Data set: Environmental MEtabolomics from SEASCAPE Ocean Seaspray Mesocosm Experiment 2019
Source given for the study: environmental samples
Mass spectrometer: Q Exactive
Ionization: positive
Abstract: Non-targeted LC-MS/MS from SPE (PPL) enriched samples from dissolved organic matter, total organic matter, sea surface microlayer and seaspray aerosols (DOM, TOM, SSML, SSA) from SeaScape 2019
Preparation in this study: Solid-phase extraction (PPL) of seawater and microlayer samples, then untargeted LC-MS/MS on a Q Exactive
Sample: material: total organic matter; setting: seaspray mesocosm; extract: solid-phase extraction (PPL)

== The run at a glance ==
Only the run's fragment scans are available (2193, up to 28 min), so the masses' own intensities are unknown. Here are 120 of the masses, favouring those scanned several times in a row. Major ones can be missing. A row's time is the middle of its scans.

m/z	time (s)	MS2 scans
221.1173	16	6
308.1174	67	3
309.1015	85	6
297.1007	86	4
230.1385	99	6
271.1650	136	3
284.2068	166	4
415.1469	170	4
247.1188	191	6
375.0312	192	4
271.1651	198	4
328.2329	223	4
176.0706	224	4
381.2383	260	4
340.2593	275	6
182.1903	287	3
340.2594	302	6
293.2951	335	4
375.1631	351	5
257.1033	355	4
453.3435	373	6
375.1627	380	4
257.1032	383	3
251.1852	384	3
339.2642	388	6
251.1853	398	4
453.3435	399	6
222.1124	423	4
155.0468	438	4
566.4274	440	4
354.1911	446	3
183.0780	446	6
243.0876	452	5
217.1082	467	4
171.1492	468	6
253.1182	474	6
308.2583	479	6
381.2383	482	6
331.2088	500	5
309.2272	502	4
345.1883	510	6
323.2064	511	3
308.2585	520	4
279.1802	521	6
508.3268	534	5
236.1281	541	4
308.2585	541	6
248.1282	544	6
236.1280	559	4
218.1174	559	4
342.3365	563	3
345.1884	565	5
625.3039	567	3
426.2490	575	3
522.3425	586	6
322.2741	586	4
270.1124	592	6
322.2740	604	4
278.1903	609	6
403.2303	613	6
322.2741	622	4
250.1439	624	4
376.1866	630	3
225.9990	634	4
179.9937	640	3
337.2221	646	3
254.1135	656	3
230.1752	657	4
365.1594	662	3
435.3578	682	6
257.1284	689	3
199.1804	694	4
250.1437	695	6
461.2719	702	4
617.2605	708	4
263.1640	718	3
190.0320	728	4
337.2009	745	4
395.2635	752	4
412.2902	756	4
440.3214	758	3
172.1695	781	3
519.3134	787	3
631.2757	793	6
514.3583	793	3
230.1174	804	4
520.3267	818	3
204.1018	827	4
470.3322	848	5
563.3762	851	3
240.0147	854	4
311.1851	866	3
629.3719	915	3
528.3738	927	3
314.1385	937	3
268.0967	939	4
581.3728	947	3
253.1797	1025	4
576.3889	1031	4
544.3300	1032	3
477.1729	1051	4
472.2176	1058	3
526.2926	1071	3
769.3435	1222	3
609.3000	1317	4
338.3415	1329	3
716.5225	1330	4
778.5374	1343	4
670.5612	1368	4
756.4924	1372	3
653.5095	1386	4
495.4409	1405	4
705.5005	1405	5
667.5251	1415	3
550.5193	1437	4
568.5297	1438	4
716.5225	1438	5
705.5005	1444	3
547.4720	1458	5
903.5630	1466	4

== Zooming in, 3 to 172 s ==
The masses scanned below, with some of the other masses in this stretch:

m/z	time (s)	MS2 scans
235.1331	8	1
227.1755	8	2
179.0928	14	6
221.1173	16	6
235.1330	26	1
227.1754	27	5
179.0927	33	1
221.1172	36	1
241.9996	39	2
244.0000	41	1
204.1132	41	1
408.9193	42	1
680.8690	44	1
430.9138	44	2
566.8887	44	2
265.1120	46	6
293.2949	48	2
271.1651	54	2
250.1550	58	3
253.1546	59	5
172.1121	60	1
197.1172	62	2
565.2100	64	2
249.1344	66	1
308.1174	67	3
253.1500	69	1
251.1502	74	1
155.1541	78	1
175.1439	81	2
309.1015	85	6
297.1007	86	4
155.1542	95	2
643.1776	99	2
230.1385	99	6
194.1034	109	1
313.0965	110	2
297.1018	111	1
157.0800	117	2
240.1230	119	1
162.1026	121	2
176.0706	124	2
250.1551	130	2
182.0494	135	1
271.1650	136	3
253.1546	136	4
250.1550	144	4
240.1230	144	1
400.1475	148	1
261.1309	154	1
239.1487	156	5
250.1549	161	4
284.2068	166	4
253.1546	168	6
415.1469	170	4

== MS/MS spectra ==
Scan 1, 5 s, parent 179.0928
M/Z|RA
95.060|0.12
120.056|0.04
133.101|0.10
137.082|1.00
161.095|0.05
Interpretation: Best ion formula, uncertain: C8H11N4O+.
Peak assignments:
  95.060 C5H7N2+
  120.056 C6H6N3+
  137.082 C6H9N4+

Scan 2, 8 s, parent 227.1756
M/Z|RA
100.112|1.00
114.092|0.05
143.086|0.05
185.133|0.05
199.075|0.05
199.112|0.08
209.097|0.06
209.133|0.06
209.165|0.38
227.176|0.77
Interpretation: C12H23N2O2+; most likely C12H22N2O2 as [M+H]+. No structure assigned. A better scan would help confirm this.
Peak assignments:
  100.112 C6H14N+
  114.092 C6H12NO+
  209.165 C12H21N2O+
  227.176 C12H23N2O2+ precursor

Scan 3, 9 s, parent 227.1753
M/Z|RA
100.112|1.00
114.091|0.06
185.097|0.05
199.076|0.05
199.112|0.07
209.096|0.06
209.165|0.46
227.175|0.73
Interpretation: C12H23N2O2+; most likely C12H22N2O2 as [M+H]+. No structure assigned. A better scan would help confirm this.
Peak assignments:
  100.112 C6H14N+
  114.091 C6H12NO+
  209.165 C12H21N2O+
  227.175 C12H23N2O2+ precursor

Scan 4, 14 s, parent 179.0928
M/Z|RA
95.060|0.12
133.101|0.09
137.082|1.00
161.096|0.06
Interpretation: Best ion formula, uncertain: C8H11N4O+.
Peak assignments:
  95.060 C5H7N2+
  137.082 C6H9N4+

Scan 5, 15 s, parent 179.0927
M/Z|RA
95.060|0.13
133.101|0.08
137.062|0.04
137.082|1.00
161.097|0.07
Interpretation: Best ion formula, uncertain: C8H11N4O+.
Peak assignments:
  95.060 C5H7N2+
  137.082 C6H9N4+

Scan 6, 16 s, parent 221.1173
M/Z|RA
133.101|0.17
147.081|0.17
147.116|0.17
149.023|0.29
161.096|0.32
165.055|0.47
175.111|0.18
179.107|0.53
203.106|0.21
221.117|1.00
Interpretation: C13H17O3+; most likely C13H16O3 as [M+H]+. No structure assigned. A better scan would help confirm this.
Peak assignments:
  133.101 C10H13+
  147.081 C10H11O+
  147.116 C11H15+
  149.023 C8H5O3+
  161.096 C11H13O+
  165.055 C9H9O3+
  175.111 C12H15O+
  179.107 C11H15O2+
  203.106 C13H15O2+
  221.117 C13H17O3+ precursor

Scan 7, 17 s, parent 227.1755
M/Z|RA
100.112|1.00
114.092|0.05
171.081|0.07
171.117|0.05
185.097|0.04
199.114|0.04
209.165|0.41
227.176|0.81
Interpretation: C12H23N2O2+; most likely C12H22N2O2 as [M+H]+. No structure assigned. A better scan would help confirm this.
Peak assignments:
  100.112 C6H14N+
  114.092 C6H12NO+
  209.165 C12H21N2O+
  227.176 C12H23N2O2+ precursor

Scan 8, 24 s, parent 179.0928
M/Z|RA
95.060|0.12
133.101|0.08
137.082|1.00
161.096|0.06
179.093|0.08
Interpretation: Best ion formula, uncertain: C8H11N4O+.
Peak assignments:
  95.060 C5H7N2+
  137.082 C6H9N4+
  179.093 C8H11N4O+ precursor

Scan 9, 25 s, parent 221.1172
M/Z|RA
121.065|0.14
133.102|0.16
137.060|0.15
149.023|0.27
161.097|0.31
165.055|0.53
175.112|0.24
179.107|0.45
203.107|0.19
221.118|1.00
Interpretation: C13H17O3+; most likely C13H16O3 as [M+H]+. No structure assigned. A better scan would help confirm this.
Peak assignments:
  121.065 C8H9O+
  133.102 C10H13+
  137.060 C8H9O2+
  149.023 C8H5O3+
  161.097 C11H13O+
  165.055 C9H9O3+
  175.112 C12H15O+
  179.107 C11H15O2+
  203.107 C13H15O2+
  221.118 C13H17O3+ precursor

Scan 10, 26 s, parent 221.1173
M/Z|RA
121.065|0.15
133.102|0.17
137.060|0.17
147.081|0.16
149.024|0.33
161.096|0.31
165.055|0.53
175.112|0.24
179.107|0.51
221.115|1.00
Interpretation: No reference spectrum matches. Ranked ion formulas (unconfirmed): C13H17O3+ 0.92. If C13H17O3+: peaks explained: 179.107 C11H15O2+, 175.112 C12H15O+, 165.055 C9H9O3+, 161.096 C11H13O+, 149.024 C8H5O3+, 147.081 C10H11O+, 137.060 C8H9O2+, 133.102 C10H13+, 121.065 C8H9O+. Mass differences fit C2H2O to 179.107, CH2O2 to 175.112, C4H8 to 165.055, C2H4O2 to 161.096.

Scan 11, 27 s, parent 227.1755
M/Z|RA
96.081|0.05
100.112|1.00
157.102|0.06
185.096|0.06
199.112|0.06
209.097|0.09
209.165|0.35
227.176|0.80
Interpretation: Tentatively 1,8-diazacyclotetradecane-2,7-dione, O=C1CCCCC(=O)NCCCCCCN1 (C12H22N2O2, [M+H]+). A better scan would help confirm this.
Peak assignments:
  96.081 C6H10N+
  100.112 C6H14N+
  209.165 C12H21N2O+
  227.176 C12H23N2O2+ precursor
Candidates for C12H22N2O2 [M+H]+, with the chance of each:
  1,8-diazacyclotetradecane-2,7-dione, O=C1CCCCC(=O)NCCCCCCN1: 0.59
  not listed: 0.41

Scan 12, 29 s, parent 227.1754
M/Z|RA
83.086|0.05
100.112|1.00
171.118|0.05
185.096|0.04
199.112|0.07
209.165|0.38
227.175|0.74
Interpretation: C12H23N2O2+; most likely C12H22N2O2 as [M+H]+. No structure assigned.
Peak assignments:
  83.086 C6H11+
  100.112 C6H14N+
  209.165 C12H21N2O+
  227.175 C12H23N2O2+ precursor
Candidates for C12H22N2O2 [M+H]+, with the chance of each:
  1,8-diazacyclotetradecane-2,7-dione, O=C1CCCCC(=O)NCCCCCCN1: 0.44
  not listed: 0.56

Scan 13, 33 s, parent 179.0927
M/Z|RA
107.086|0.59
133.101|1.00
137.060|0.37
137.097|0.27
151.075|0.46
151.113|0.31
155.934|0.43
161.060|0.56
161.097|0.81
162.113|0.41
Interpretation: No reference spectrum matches. Formula: undetermined. Low-mass fragments fit 137.060 C8H9O2+, 133.101 C10H13+, 107.086 C8H11+.

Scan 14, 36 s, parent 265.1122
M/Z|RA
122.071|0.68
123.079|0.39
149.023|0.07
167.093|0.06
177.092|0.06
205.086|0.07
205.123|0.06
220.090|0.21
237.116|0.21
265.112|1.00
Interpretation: Best ion formula, uncertain: C12H17N4OS+.
Peak assignments:
  122.071 C6H8N3+
  123.079 C6H9N3+•
  167.093 C7H11N4O+
  220.090 C11H14N3S+
  237.116 C11H17N4S+
  265.112 C12H17N4OS+ precursor

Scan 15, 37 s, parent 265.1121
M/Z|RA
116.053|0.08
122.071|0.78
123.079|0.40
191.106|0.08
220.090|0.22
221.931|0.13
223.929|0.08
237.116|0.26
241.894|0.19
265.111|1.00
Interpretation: Best ion formula, uncertain: C12H17N4OS+.
Peak assignments:
  116.053 C5H10NS+
  122.071 C6H8N3+
  123.079 C6H9N3+•
  220.090 C11H14N3S+
  237.116 C11H17N4S+
  265.111 C12H17N4OS+ precursor

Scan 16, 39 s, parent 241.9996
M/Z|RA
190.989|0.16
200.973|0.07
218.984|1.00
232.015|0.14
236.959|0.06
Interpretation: Reads as inorganic or metal-containing ion.

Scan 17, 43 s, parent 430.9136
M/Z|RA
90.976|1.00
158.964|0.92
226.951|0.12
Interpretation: Reads as salt cluster ion.

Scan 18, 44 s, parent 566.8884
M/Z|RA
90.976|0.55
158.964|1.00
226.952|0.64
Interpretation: Reads as salt cluster ion.

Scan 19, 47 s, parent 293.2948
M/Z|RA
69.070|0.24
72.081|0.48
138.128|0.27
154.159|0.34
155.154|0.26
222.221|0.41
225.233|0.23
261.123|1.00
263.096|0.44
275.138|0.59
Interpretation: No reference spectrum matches. Formula: undetermined. Mass differences fit C5H8 to 225.233. Low-mass fragments fit 154.159 C10H20N+, 138.128 C9H16N+, 72.081 C4H10N+, 69.070 C5H9+.

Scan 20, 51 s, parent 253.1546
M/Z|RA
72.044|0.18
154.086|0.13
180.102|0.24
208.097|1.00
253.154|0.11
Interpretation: C13H21N2O3+; most likely C13H20N2O3 as [M+H]+. No structure assigned.
Peak assignments:
  72.044 C3H6NO+
  154.086 C8H12NO2+
  180.102 C10H14NO2+
  208.097 C11H14NO3+
  253.154 C13H21N2O3+ precursor
Candidates for C13H20N2O3 [M+H]+, with the chance of each:
  COc1ccc(OC(=O)N(C)C)c(CN(C)C)c1: 0.06
  COc1ccc(CN(C)C)c(OC(=O)N(C)C)c1: 0.04
  not listed: 0.90

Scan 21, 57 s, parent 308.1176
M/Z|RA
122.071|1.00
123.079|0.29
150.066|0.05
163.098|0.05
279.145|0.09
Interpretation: Best ion formula, uncertain: C13H18N5O2S+. A better scan would help confirm this.
Peak assignments:
  122.071 C6H8N3+
  123.079 C6H9N3+•
  150.066 C7H8N3O+
  163.098 C8H11N4+

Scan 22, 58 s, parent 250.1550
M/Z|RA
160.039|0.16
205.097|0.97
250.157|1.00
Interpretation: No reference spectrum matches. Ranked ion formulas (unconfirmed): C13H20N3O2+ 0.58. Mass differences fit C2H7N to 205.097.

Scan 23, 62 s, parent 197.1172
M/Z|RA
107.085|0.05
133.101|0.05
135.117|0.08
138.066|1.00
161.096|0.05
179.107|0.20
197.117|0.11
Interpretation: The ion is C11H17O3+.

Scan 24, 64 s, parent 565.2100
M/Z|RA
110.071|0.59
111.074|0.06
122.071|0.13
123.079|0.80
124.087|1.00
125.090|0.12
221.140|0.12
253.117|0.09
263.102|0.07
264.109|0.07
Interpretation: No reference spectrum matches. Formula: undetermined. Low-mass fragments fit 124.087 C6H10N3+, 122.071 C6H8N3+, 110.071 C5H8N3+.

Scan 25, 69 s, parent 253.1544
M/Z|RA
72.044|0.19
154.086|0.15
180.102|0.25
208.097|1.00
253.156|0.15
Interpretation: C13H21N2O3+; most likely C13H20N2O3 as [M+H]+. No structure assigned.
Peak assignments:
  72.044 C3H6NO+
  154.086 C8H12NO2+
  180.102 C10H14NO2+
  208.097 C11H14NO3+
  253.156 C13H21N2O3+ precursor
Candidates for C13H20N2O3 [M+H]+, with the chance of each:
  COc1ccc(OC(=O)N(C)C)c(CN(C)C)c1: 0.06
  COc1ccc(CN(C)C)c(OC(=O)N(C)C)c1: 0.04
  not listed: 0.90

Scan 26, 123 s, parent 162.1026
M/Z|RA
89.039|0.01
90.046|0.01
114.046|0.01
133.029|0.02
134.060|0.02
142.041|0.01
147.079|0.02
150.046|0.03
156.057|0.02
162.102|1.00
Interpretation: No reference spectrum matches. Formula: undetermined. Low-mass fragments fit 89.039 C7H5+.

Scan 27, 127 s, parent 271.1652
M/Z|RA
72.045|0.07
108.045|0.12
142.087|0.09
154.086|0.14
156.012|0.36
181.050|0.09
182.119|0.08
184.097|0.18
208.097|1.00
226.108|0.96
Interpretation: Best ion formula, uncertain: C13H23N2O4+. A better scan would help confirm this.
Peak assignments:
  72.045 C3H6NO+
  108.045 C6H6NO+
  142.087 C7H12NO2+
  154.086 C8H12NO2+
  184.097 C9H14NO3+
  208.097 C11H14NO3+
  226.108 C11H16NO4+

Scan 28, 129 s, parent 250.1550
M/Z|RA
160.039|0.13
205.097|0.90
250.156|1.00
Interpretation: Best ion formula, uncertain: C13H20N3O2+.
Peak assignments:
  205.097 C11H13N2O2+
  250.156 C13H20N3O2+ precursor

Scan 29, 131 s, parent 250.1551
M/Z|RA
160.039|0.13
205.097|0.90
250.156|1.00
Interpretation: Best ion formula, uncertain: C13H20N3O2+.
Peak assignments:
  205.097 C11H13N2O2+
  250.156 C13H20N3O2+ precursor

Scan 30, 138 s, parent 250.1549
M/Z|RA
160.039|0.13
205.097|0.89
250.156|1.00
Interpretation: Best ion formula, uncertain: C13H20N3O2+.
Peak assignments:
  205.097 C11H13N2O2+
  250.156 C13H20N3O2+ precursor

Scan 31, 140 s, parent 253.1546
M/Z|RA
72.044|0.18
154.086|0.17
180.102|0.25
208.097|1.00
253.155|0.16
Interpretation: C13H21N2O3+; most likely C13H20N2O3 as [M+H]+. No structure assigned.
Peak assignments:
  72.044 C3H6NO+
  154.086 C8H12NO2+
  180.102 C10H14NO2+
  208.097 C11H14NO3+
  253.155 C13H21N2O3+ precursor
Candidates for C13H20N2O3 [M+H]+, with the chance of each:
  COc1ccc(OC(=O)N(C)C)c(CN(C)C)c1: 0.06
  COc1ccc(CN(C)C)c(OC(=O)N(C)C)c1: 0.04
  not listed: 0.90

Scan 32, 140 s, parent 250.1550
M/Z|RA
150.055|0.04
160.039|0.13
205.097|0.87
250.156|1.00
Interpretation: Best ion formula, uncertain: C13H20N3O2+.
Peak assignments:
  150.055 C8H8NO2+
  205.097 C11H13N2O2+
  250.156 C13H20N3O2+ precursor

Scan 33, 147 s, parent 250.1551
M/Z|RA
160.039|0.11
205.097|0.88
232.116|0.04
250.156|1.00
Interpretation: Best ion formula, uncertain: C13H20N3O2+.
Peak assignments:
  205.097 C11H13N2O2+
  250.156 C13H20N3O2+ precursor

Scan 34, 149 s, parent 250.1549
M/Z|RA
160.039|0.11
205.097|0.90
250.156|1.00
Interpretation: Best ion formula, uncertain: C13H20N3O2+.
Peak assignments:
  205.097 C11H13N2O2+
  250.156 C13H20N3O2+ precursor

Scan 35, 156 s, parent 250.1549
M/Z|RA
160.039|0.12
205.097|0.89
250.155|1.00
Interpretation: Best ion formula, uncertain: C13H20N3O2+.
Peak assignments:
  205.097 C11H13N2O2+
  250.155 C13H20N3O2+ precursor

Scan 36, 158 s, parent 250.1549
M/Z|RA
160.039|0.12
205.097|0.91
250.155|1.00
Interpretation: Best ion formula, uncertain: C13H20N3O2+.
Peak assignments:
  205.097 C11H13N2O2+
  250.155 C13H20N3O2+ precursor

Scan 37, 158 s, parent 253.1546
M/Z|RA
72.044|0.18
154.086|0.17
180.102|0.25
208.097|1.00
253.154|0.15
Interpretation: C13H21N2O3+; most likely C13H20N2O3 as [M+H]+. No structure assigned.
Peak assignments:
  72.044 C3H6NO+
  154.086 C8H12NO2+
  180.102 C10H14NO2+
  208.097 C11H14NO3+
  253.154 C13H21N2O3+ precursor
Candidates for C13H20N2O3 [M+H]+, with the chance of each:
  COc1ccc(OC(=O)N(C)C)c(CN(C)C)c1: 0.06
  COc1ccc(CN(C)C)c(OC(=O)N(C)C)c1: 0.04
  not listed: 0.90

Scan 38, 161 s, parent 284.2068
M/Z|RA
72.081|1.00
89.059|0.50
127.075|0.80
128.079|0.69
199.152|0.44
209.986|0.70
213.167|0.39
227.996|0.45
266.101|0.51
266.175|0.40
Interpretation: Best ion formula, uncertain: C12H30NO6+. A better scan would help confirm this.

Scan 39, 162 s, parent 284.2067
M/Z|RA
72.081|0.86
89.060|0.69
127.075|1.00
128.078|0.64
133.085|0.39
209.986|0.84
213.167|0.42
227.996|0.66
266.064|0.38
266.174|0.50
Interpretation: Best ion formula, uncertain: C12H30NO6+. A better scan would help confirm this.

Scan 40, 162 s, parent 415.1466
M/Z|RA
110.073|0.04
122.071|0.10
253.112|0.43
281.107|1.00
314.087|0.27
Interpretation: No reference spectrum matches. Ranked ion formulas (unconfirmed): C17H27N4O4S2+ 0.22. Low-mass fragments fit 122.071 C6H8N3+.

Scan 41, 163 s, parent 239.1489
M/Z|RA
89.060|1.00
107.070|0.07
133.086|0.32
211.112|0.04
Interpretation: Likely pentaethylene glycol, OCCOCCOCCOCCOCCO (C10H22O6, [M+H]+). Likely class: Organooxygen compounds.
Peak assignments:
  89.060 C4H9O2+ (*CCOCCO)
  107.070 C4H11O3+ (*OCCOCCO)
  133.086 C6H13O3+ (*CCOCCOCCO)
Candidates for C10H22O6 [M+H]+, with the chance of each:
  pentaethylene glycol, OCCOCCOCCOCCOCCO: 0.86
  not listed: 0.14

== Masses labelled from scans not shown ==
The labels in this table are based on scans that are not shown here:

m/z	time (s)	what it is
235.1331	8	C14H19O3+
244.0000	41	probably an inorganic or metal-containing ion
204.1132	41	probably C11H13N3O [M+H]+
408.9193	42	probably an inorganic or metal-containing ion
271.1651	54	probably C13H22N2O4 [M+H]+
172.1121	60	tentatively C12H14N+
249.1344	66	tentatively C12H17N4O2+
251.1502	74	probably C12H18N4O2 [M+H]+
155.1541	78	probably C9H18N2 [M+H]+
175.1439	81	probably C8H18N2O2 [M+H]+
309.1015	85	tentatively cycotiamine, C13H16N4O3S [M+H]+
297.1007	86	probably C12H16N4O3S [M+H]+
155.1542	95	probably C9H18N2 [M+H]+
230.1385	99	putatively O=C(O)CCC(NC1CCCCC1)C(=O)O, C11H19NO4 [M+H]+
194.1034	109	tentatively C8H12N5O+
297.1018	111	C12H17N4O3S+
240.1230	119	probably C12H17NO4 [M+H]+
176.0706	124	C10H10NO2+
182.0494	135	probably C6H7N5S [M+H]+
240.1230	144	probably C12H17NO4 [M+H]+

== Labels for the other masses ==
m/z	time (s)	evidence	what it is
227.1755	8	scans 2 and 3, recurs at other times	probably C12H22N2O2 [M+H]+ (perhaps background, or a peak's tail)
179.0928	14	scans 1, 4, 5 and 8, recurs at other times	tentatively C8H11N4O+ (perhaps background, or a peak's tail)
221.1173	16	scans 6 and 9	probably C13H16O3 [M+H]+
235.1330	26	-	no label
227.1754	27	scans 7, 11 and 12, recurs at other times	tentatively 1,8-diazacyclotetradecane-2,7-dione, C12H22N2O2 [M+H]+, usually a lab contaminant (perhaps background, or a peak's tail)
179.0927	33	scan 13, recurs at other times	no label (perhaps background, or a peak's tail)
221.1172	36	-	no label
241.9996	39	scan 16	probably an inorganic or metal-containing ion
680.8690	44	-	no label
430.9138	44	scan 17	probably a salt cluster ion
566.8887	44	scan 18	probably a salt cluster ion
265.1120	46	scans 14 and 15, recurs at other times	tentatively C12H17N4OS+ (perhaps background, or a peak's tail)
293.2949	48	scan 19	no label
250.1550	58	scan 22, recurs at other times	no label (perhaps background, or a peak's tail)
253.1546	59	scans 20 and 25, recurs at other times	probably C13H20N2O3 [M+H]+ (perhaps background, or a peak's tail)
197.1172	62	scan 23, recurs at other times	probably C11H17O3+ (perhaps background, or a peak's tail)
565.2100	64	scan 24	no label
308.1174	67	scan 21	tentatively C13H18N5O2S+
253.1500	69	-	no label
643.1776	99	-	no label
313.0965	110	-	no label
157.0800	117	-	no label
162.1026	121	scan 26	no label
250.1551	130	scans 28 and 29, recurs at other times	tentatively C13H20N3O2+ (perhaps background, or a peak's tail)
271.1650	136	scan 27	tentatively C13H23N2O4+
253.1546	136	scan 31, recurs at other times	probably C13H20N2O3 [M+H]+ (perhaps background, or a peak's tail)
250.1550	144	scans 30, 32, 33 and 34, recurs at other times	tentatively C13H20N3O2+ (perhaps background, or a peak's tail)
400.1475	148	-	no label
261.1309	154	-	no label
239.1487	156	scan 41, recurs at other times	likely pentaethylene glycol, C10H22O6 [M+H]+, usually a lab contaminant (perhaps background, or a peak's tail)
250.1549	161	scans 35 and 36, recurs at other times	tentatively C13H20N3O2+ (perhaps background, or a peak's tail)
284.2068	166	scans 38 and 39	tentatively C12H30NO6+
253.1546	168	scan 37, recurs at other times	probably C13H20N2O3 [M+H]+ (perhaps background, or a peak's tail)
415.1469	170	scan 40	no label